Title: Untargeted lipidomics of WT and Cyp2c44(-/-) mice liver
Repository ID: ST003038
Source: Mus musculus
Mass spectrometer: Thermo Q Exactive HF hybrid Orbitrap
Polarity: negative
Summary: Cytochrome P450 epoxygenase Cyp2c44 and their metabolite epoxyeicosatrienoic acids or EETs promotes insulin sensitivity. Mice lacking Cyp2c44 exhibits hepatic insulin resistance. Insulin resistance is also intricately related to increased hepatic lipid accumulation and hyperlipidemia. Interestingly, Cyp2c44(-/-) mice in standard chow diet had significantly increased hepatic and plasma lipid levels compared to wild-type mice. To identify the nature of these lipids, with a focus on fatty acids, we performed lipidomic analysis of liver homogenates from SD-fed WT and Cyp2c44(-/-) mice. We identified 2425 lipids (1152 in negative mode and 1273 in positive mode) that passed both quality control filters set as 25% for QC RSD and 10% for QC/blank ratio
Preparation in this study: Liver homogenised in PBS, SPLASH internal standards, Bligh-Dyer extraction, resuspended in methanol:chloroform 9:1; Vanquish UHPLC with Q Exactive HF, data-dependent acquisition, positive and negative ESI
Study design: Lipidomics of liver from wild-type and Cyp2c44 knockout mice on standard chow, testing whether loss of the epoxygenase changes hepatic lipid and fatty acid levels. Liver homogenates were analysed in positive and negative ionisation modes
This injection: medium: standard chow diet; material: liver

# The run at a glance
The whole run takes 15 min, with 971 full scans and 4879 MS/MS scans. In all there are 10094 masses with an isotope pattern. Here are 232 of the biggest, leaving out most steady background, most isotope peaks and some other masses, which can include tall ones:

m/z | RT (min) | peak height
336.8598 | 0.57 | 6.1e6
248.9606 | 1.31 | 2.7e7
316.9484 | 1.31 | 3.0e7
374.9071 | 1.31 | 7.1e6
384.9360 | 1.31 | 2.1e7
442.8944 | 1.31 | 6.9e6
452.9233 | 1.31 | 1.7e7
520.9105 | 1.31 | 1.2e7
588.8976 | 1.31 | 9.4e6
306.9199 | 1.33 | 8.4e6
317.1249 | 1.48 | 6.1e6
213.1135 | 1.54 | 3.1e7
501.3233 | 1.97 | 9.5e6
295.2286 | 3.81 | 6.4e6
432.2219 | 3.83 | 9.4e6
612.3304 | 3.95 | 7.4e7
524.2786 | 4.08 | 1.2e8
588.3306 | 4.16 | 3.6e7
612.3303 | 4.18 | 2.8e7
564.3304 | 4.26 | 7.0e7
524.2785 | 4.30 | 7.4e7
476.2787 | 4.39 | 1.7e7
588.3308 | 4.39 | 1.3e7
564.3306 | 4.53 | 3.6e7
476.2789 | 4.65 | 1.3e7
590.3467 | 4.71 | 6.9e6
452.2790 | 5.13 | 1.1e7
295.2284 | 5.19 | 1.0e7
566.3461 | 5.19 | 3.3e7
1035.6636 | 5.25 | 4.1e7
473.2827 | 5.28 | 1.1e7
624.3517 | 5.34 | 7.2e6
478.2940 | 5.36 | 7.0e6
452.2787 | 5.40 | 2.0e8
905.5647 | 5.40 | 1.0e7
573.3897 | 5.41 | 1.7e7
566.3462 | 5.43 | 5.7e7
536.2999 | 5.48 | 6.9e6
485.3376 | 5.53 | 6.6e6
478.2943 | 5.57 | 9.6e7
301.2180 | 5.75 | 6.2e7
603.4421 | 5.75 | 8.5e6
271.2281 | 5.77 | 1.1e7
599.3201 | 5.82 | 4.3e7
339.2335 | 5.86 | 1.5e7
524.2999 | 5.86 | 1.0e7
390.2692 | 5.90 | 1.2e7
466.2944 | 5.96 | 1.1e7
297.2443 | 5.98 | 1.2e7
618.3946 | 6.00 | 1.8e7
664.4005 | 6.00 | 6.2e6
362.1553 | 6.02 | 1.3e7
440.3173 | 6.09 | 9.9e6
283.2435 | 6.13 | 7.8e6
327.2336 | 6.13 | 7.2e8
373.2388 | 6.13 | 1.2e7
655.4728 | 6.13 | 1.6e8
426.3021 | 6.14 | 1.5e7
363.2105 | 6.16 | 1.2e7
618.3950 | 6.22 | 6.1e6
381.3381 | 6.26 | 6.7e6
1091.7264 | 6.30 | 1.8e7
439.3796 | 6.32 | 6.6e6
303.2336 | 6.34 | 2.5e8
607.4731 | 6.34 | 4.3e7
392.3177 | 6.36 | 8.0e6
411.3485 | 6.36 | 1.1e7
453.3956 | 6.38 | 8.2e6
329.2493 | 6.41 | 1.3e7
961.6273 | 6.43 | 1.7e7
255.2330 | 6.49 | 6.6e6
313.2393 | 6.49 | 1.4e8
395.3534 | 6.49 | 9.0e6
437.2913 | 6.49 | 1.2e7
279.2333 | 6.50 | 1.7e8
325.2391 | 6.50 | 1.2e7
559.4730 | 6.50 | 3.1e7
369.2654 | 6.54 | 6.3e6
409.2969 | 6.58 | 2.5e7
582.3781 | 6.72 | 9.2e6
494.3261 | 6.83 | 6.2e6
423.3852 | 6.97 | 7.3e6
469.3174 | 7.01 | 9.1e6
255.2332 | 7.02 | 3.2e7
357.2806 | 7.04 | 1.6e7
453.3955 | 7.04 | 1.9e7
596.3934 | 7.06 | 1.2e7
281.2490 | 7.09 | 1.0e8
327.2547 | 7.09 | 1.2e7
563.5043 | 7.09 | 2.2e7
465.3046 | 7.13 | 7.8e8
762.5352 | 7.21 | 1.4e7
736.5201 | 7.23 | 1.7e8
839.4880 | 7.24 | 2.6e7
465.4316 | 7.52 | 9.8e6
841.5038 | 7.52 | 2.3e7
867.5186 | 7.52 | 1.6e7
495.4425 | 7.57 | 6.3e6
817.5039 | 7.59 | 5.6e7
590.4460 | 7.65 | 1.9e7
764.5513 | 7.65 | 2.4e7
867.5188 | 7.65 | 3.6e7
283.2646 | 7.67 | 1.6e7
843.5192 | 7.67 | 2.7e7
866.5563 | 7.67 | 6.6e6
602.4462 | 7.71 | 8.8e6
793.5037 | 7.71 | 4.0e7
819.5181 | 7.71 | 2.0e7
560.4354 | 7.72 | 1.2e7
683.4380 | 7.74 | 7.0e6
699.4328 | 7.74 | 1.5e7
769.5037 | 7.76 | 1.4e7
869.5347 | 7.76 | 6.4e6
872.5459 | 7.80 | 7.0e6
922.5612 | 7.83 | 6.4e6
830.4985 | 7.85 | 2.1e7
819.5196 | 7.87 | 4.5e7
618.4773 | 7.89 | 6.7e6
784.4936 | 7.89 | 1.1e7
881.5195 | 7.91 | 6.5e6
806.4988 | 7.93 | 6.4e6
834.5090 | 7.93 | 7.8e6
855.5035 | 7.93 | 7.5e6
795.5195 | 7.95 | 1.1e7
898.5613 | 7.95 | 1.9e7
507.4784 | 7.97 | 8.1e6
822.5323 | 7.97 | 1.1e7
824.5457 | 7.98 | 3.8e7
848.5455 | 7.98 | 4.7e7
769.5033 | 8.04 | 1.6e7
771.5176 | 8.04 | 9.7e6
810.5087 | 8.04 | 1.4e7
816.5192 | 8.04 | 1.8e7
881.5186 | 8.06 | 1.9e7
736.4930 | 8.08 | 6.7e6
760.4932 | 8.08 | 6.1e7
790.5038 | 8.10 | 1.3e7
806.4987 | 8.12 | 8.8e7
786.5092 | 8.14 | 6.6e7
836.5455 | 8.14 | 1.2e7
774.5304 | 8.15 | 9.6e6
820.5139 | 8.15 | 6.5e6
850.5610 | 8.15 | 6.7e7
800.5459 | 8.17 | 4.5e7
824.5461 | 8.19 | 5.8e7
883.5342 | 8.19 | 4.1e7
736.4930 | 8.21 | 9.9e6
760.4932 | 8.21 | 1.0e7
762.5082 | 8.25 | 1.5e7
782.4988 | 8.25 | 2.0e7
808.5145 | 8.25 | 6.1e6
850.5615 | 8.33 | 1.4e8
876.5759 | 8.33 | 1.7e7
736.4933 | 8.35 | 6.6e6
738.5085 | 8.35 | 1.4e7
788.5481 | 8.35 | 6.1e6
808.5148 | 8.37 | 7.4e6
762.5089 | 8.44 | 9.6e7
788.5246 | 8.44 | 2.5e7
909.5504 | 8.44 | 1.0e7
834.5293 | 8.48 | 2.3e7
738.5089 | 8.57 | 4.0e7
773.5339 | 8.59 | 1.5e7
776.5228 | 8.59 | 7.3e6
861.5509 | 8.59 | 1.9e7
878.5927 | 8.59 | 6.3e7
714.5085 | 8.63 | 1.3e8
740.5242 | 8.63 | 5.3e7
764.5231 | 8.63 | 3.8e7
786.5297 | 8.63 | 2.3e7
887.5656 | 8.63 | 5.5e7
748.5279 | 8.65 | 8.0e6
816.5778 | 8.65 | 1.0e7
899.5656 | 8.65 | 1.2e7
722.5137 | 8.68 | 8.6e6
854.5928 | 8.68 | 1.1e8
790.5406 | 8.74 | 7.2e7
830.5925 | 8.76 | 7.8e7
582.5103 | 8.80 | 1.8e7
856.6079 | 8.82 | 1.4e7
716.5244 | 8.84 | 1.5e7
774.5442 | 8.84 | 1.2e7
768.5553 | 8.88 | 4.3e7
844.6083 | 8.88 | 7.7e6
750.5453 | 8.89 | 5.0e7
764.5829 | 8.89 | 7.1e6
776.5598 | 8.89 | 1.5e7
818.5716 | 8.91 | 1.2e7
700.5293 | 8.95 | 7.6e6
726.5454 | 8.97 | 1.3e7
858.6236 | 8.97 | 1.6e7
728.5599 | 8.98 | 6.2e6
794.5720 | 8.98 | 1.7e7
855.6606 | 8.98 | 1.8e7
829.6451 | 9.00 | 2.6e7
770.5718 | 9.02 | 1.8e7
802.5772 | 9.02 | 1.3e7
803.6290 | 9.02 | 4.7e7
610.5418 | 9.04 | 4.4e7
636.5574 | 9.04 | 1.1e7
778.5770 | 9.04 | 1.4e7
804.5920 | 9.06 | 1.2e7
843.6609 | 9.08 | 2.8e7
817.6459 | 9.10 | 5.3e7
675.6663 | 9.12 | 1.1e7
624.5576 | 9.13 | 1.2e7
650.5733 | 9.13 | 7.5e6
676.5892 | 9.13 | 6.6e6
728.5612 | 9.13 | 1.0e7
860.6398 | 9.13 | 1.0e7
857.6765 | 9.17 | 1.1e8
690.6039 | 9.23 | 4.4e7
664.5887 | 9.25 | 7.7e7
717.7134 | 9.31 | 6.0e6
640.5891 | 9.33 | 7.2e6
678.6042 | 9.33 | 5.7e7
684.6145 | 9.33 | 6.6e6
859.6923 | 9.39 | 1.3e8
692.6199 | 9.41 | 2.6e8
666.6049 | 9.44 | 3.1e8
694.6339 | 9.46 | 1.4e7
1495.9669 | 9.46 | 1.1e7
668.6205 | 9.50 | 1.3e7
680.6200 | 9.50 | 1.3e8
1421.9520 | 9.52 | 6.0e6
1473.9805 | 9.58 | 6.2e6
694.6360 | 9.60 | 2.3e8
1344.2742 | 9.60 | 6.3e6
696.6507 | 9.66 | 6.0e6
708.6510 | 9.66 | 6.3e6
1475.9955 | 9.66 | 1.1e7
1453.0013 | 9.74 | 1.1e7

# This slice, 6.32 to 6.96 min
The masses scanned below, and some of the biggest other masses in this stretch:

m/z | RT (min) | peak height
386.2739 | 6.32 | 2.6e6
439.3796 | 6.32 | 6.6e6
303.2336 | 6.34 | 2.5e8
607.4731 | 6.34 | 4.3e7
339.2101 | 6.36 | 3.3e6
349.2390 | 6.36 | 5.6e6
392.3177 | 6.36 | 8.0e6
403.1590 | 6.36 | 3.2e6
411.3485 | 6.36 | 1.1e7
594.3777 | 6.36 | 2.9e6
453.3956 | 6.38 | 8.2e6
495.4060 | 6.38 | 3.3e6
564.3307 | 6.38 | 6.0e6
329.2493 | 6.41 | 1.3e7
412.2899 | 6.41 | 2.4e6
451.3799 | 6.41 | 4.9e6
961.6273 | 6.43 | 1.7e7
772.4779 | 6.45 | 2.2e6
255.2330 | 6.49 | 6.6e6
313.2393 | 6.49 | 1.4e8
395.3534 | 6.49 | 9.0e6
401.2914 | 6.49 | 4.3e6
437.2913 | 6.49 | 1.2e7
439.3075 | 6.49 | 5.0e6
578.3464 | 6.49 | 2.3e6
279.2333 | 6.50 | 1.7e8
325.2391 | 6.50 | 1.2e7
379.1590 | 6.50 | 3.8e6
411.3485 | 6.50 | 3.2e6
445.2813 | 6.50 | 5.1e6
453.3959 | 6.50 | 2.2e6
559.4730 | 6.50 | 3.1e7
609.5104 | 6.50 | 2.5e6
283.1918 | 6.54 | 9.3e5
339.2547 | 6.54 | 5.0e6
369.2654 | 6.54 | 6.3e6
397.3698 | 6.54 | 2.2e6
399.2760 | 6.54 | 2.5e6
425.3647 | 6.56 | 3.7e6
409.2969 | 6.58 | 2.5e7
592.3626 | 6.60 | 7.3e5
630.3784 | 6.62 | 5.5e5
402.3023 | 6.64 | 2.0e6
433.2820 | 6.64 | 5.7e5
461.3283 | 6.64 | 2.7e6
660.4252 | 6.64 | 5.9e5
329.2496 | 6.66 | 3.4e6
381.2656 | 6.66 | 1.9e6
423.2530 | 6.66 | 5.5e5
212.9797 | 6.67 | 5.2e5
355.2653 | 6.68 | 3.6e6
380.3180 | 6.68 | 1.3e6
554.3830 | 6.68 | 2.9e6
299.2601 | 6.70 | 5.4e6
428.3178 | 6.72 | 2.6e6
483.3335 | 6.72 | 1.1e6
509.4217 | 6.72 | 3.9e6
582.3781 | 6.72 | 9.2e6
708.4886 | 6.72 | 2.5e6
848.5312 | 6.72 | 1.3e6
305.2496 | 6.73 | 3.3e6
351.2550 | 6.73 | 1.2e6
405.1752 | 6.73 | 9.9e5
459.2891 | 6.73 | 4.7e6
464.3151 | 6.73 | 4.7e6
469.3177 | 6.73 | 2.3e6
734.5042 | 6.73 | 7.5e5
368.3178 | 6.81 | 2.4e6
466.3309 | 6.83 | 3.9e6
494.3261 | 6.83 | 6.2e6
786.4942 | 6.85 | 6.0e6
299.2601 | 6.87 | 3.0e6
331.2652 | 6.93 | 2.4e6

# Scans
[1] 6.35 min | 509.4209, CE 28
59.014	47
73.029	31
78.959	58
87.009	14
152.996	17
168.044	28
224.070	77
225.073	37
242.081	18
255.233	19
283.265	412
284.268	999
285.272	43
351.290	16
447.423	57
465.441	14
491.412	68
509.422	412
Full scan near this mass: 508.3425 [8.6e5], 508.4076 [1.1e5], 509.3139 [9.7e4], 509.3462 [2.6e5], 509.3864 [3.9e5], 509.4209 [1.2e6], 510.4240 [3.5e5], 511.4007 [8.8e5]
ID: Composition C31H57O5-; not identified further. This scan alone may not settle the call.

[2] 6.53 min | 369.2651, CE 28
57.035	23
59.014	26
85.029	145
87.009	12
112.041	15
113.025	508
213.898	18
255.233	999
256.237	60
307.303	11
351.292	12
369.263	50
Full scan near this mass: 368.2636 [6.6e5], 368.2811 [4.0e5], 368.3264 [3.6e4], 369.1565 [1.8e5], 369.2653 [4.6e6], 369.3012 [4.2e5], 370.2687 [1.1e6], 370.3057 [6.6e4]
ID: Composition C21H37O5-; not identified further. Confidence 1.00. Class: Fatty Acyls.

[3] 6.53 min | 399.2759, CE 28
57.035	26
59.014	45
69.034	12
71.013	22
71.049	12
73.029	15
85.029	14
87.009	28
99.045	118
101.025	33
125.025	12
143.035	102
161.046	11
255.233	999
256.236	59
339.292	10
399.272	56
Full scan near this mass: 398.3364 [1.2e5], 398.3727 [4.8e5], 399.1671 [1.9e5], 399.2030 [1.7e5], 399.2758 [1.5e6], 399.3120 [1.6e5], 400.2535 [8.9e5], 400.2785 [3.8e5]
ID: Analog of Ascorbyl palmitate (CCCCCCCCCCCCCCCC(=O)OCC(O)C1OC(=O)C(O)=C1O); mass difference -13.9793, +H2 -O. So [M-H]- of C22H40O6. Reads as a carbonyl reduced to CH2. Treat the relationship as a lead only.

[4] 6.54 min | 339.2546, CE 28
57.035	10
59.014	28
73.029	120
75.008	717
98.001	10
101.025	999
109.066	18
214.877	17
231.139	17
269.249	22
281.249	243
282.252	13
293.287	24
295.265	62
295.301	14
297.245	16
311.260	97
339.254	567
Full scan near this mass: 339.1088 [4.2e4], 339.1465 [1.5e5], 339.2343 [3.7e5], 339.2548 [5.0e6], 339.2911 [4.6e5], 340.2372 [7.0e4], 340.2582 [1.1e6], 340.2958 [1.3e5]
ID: Ion C20H35O4-, likely [M-H]- of C20H36O4; structure open. Confidence 0.97.

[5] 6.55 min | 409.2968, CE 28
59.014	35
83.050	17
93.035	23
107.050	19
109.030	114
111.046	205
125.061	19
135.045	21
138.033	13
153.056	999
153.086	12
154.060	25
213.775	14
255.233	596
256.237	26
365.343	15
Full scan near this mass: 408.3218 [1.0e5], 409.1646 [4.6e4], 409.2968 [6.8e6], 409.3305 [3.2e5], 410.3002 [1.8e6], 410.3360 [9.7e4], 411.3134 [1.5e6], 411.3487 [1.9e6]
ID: Composition C24H41O5-; not identified further. Confidence 0.92.

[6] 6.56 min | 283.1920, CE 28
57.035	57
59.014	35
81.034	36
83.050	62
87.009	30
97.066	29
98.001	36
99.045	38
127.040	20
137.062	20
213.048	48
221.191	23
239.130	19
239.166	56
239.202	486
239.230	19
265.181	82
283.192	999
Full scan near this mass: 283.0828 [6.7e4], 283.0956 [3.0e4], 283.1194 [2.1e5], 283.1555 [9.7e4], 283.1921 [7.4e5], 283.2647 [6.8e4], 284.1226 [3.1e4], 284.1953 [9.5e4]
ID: Ion C16H27O4-, likely [M-H]- of C16H28O4; structure open. Confidence 0.88.

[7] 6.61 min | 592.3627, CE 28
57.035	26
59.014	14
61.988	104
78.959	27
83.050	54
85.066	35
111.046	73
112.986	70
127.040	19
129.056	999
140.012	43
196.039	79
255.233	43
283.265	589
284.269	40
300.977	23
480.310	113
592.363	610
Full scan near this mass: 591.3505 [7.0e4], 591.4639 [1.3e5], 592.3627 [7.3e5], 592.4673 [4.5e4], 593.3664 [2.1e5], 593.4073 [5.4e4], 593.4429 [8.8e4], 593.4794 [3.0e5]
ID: Composition C29H55NO9P-; not identified further. Confidence 0.99. Class: Glycerophospholipids.

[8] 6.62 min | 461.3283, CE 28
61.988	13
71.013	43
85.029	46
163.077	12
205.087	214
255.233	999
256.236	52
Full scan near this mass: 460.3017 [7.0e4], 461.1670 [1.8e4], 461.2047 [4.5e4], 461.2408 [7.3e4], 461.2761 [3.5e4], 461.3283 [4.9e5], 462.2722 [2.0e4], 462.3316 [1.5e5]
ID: Best ion formula, uncertain: C28H45O5-. Confidence 0.89.

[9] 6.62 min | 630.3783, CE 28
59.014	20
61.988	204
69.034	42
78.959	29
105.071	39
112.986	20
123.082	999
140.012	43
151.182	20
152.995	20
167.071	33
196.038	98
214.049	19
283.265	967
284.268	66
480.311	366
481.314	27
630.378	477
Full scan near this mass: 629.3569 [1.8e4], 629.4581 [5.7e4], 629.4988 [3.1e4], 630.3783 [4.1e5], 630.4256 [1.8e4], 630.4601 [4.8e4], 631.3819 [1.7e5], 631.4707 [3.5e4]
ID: Precursor ion composition C32H57NO9P-; no structure assigned.

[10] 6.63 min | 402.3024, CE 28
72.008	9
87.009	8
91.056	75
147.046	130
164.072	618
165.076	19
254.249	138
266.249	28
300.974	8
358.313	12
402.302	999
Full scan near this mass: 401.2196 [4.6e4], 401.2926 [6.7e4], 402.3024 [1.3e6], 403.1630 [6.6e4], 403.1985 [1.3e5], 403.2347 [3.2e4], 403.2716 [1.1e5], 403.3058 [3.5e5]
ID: Composition C25H40NO3-; not identified further. Confidence 1.00.

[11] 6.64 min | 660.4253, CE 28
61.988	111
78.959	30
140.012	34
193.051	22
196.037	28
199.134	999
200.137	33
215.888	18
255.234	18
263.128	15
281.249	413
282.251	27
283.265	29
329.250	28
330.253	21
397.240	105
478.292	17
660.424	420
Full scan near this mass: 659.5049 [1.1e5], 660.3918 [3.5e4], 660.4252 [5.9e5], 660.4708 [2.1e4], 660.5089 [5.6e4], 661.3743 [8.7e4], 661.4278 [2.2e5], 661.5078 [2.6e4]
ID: Composition C34H63NO9P-; not identified further. Confidence 0.98.

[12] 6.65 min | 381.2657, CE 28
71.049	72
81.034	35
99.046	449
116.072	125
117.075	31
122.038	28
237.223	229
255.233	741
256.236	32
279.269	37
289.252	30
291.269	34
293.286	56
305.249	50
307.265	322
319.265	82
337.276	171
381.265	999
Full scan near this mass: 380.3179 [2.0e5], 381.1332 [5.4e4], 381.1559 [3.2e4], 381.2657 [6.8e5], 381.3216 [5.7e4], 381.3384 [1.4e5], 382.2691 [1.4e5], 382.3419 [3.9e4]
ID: Ion C22H37O5-, likely [M-H]- of C22H38O5; structure open. Confidence 0.90.

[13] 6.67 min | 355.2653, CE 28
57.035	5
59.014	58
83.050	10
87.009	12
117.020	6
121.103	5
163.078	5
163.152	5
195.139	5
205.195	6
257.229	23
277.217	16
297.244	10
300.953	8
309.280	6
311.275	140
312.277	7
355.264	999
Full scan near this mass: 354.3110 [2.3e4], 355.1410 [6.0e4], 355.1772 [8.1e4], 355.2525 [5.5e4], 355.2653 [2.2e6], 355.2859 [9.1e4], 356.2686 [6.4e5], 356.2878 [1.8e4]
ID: Losses from the precursor: CO2 to 311.275. Tentatively the lipid FA 24:6 (C24H36O2, [M-H]-). Confidence 0.60.

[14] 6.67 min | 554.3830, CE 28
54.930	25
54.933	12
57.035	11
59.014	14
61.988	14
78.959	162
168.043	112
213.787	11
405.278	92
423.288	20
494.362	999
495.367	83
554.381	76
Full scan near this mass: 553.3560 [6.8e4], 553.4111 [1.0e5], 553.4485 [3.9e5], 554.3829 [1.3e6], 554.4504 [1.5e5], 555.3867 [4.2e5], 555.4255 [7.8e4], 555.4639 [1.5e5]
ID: Composition C27H57NO8P-; not identified further. Confidence 0.98.

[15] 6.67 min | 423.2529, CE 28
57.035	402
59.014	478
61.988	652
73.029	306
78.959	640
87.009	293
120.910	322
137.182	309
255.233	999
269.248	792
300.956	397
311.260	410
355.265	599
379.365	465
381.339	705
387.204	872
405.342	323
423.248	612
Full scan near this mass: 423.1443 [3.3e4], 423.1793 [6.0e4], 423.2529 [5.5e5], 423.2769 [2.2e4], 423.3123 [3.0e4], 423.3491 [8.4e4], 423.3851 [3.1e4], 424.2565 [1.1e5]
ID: Comes out with scan 13, and the two masses fit one molecule, C24H36O2, as [M-H]- there and [M-H+HCOONa]- here. So this ion is probably C25H36NaO4-.

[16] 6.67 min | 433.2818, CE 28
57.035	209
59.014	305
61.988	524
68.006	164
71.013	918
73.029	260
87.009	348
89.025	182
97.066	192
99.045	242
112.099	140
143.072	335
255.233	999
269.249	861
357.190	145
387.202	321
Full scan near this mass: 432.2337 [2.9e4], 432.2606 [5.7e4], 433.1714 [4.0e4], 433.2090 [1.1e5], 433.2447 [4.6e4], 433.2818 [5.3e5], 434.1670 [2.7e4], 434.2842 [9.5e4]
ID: By mass alone: 143.072 C7H11O3-, 99.045 C5H7O2-, 87.009 C3H3O3-, 73.029 C3H5O2-, 59.014 C2H3O2-. Tentative formulas, best first: C23H37N4O4-, score 0.40. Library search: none.

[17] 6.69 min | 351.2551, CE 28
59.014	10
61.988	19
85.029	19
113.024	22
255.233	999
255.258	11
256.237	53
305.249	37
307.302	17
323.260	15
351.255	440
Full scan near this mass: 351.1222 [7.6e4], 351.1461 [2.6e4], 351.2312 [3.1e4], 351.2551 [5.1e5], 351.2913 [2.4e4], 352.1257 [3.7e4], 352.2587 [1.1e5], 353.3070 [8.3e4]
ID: Best ion formula, uncertain: C21H35O4-. This scan alone may not settle the call. Confidence 0.75.

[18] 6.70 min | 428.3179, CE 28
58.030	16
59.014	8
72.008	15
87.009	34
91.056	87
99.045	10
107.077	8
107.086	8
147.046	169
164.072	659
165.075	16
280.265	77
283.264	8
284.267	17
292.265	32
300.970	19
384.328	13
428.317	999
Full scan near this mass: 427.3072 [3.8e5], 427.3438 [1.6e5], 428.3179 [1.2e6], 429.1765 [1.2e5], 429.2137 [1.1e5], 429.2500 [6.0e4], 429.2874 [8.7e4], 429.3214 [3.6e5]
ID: Tentatively the lipid FA 18:1 amide of phenylalanine (C27H43NO3, [M-H]-). Confidence 0.63.

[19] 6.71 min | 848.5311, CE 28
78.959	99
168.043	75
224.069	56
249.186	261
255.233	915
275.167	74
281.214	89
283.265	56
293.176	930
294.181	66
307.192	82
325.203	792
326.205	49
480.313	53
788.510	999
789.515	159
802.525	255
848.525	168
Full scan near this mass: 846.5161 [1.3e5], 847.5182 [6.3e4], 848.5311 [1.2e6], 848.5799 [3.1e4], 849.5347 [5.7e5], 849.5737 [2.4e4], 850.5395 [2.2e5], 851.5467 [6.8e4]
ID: Losses from the precursor: CH2O2 to 802.525, C2H4O2 to 788.510. Best ion formula, uncertain: C43H79NO13P-. Confidence 0.77.

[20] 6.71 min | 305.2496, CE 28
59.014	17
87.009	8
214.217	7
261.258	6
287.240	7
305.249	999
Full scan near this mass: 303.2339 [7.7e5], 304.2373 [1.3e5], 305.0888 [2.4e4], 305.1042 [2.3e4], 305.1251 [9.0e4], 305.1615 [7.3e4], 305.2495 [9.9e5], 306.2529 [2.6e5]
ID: Losses from the precursor: H2O to 287.240. Ion C20H33O2-, likely [M-H]- of C20H34O2; structure open. Confidence 0.96.

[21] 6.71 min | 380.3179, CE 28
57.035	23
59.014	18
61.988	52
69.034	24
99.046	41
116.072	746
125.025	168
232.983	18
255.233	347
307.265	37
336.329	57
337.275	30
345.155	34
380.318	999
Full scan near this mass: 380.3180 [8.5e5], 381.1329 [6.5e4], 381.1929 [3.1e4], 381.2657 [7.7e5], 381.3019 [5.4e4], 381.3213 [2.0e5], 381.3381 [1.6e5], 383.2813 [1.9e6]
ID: Ion C23H42NO3-, likely [M-H]- of C23H43NO3; structure open. Confidence 0.96. Class: Carboxylic acids and derivatives.

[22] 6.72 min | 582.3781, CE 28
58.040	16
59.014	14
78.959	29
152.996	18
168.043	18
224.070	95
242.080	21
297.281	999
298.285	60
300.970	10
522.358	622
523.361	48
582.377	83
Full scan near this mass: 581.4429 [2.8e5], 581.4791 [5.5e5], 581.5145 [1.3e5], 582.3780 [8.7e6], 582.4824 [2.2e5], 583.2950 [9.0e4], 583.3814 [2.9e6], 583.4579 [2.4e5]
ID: LPC 19:0, C27H56NO7P, [M+HCOO]-; lysophosphatidylcholine by its class-specific fragments.

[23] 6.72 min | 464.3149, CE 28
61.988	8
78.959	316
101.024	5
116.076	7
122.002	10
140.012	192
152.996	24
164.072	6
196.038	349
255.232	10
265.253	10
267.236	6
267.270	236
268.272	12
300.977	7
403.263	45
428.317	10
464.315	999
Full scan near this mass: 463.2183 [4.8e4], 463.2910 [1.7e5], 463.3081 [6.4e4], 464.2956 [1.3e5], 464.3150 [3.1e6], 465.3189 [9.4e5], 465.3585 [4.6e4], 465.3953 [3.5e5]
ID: Composition C23H47NO6P-; not identified further. Confidence 1.00.

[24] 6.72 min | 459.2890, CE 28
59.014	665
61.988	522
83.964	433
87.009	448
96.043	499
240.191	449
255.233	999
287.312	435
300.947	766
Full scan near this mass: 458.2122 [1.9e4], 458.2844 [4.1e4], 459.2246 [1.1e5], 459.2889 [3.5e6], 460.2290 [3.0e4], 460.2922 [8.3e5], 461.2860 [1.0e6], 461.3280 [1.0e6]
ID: Best ion formula, uncertain: C25H44ClO5-. This ion alone may not settle the call.

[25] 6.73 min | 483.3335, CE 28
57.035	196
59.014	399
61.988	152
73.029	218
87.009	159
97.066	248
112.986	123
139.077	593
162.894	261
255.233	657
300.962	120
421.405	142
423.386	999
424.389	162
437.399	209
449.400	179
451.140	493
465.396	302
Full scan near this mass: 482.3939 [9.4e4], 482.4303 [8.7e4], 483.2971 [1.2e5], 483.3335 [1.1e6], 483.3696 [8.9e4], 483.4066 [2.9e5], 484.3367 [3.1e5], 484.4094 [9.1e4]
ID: By mass alone: 139.077 C8H11O2-, 97.066 C6H9O-, 87.009 C3H3O3-, 59.014 C2H3O2-, 57.035 C3H5O-. No confident formula. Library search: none.

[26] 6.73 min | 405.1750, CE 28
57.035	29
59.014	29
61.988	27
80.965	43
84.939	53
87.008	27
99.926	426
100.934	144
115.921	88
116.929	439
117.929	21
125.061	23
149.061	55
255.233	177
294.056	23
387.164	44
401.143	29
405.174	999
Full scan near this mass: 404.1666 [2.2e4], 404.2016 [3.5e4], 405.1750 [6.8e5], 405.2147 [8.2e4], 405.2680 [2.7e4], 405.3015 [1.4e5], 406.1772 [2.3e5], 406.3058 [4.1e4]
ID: Losses from the precursor: H2O to 387.164. By mass alone: 125.061 C7H9O2-, 87.008 C3H3O3-, 59.014 C2H3O2-, 57.035 C3H5O-. No confident formula. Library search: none.

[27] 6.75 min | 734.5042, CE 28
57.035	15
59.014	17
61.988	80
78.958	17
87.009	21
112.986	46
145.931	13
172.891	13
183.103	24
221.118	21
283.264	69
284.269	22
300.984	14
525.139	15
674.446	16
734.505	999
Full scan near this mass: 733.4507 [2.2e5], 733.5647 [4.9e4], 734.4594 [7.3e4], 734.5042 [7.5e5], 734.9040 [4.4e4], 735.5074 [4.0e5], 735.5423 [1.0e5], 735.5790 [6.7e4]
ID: By mass alone: 87.009 C3H3O3-, 59.014 C2H3O2-, 57.035 C3H5O-. No confident formula. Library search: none.

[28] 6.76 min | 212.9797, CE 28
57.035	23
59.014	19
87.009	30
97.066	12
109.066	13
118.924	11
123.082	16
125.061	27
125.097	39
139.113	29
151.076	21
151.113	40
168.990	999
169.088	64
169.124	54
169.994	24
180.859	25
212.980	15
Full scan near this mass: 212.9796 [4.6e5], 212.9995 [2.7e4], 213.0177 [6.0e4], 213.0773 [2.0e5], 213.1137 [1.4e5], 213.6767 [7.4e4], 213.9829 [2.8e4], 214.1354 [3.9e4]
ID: Losses from the precursor: CO2 to 168.990. Likely PFBA, O=C(O)C(F)(F)C(F)(F)C(F)(F)F or a close isomer (C4HF7O2, [M-H]-). Confidence 0.85. The spectrum may be mixed.
Possible structures for C4HF7O2 [M-H]- (probability):
- 0.49 PFBA, O=C(O)C(F)(F)C(F)(F)C(F)(F)F
- 0.51 other

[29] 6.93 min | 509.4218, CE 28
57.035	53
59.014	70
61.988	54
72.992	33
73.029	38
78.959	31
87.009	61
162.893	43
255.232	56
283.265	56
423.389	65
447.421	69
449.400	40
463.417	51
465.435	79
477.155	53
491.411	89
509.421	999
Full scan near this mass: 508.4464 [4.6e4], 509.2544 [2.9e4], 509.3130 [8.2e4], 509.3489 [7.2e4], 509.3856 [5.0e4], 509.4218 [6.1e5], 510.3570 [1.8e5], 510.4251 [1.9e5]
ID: Composition C31H57O5-; not identified further. Confidence 0.98.

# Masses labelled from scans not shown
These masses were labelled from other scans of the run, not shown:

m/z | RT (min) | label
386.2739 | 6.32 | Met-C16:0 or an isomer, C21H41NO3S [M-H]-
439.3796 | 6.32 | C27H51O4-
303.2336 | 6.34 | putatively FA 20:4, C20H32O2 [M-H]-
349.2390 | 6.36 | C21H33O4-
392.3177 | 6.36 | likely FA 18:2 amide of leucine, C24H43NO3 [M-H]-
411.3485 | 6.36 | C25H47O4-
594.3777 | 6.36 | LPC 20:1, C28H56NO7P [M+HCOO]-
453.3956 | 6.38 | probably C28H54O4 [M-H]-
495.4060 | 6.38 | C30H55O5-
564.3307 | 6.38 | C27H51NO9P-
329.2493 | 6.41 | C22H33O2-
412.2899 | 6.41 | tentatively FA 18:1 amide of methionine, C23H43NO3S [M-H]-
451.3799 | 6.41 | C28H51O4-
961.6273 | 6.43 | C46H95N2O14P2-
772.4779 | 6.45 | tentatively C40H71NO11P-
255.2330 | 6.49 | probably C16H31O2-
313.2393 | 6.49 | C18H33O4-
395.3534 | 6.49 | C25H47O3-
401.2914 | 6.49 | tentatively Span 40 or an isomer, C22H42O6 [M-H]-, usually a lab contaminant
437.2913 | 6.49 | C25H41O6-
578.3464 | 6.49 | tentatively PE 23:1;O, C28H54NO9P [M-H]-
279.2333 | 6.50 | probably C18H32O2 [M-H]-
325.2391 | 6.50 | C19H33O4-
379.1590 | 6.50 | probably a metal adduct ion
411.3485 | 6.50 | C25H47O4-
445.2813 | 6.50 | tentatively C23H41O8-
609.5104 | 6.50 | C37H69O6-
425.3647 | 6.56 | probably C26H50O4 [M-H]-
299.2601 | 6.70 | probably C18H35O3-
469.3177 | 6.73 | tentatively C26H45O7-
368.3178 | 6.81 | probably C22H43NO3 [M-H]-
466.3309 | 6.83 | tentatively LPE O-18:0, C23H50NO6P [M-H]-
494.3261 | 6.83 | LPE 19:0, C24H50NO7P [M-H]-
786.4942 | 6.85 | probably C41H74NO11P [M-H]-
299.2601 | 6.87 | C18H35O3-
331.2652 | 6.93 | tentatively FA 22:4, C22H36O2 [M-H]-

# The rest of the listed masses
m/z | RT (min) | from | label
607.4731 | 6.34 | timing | probably [2M-H]- of the molecule that gives 303.2336 (putatively FA 20:4)
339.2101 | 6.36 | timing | probably [M+Cl]- of the molecule that gives 303.2336 (putatively FA 20:4)
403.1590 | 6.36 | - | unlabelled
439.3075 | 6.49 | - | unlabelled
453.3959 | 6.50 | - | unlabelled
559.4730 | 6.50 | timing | probably [2M-H]- of the molecule that gives 279.2333 (C18H32O2)
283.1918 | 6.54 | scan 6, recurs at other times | probably C16H28O4 [M-H]- (perhaps background, or a peak's tail)
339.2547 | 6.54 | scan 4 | probably C20H36O4 [M-H]-
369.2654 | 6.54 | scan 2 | C21H37O5-
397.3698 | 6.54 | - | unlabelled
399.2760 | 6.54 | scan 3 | probably C22H40O6 [M-H]-
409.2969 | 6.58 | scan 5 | C24H41O5-
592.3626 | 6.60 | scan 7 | C29H55NO9P-
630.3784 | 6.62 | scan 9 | C32H57NO9P-
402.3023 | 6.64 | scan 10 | C25H40NO3-
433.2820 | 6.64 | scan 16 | unlabelled
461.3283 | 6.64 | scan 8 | tentatively C28H45O5-
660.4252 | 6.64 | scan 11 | C34H63NO9P-
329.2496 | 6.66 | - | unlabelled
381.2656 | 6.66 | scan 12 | probably C22H38O5 [M-H]-
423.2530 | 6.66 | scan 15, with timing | probably [M-H+HCOONa]- of the molecule that gives 355.2653 (tentatively FA 24:6)
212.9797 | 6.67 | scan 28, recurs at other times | likely PFBA or an isomer, C4HF7O2 [M-H]- (the spectrum may be mixed), usually a lab contaminant (perhaps background, or a peak's tail)
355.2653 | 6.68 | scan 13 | tentatively FA 24:6, C24H36O2 [M-H]-
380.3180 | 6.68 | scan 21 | probably C23H43NO3 [M-H]-
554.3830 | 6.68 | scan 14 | C27H57NO8P-
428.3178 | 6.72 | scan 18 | tentatively FA 18:1 amide of phenylalanine, C27H43NO3 [M-H]-
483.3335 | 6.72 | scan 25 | unlabelled
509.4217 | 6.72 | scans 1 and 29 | probably C31H57O5-
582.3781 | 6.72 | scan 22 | LPC 19:0, C27H56NO7P [M+HCOO]-
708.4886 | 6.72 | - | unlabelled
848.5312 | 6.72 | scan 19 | tentatively C43H79NO13P-
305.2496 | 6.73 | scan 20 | probably C20H34O2 [M-H]-
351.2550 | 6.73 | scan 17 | tentatively C21H35O4-
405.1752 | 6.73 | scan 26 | unlabelled
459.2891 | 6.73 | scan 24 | tentatively C25H44ClO5-
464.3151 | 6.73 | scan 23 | C23H47NO6P-
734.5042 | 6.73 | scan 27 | unlabelled

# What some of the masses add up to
- At 6.34 min, 3 masses probably come from one molecule, putatively FA 20:4 (C20H32O2): 303.2336 [M-H]-, 339.2101 [M+Cl]- and 607.4731 [2M-H]-.
- At 6.50 min, 2 masses probably come from one molecule, C18H32O2: 279.2333 [M-H]- and 559.4730 [2M-H]-.
- At 6.68 min, 2 masses probably come from one molecule, tentatively FA 24:6 (C24H36O2): 355.2653 [M-H]- and 423.2530 [M-H+HCOONa]-.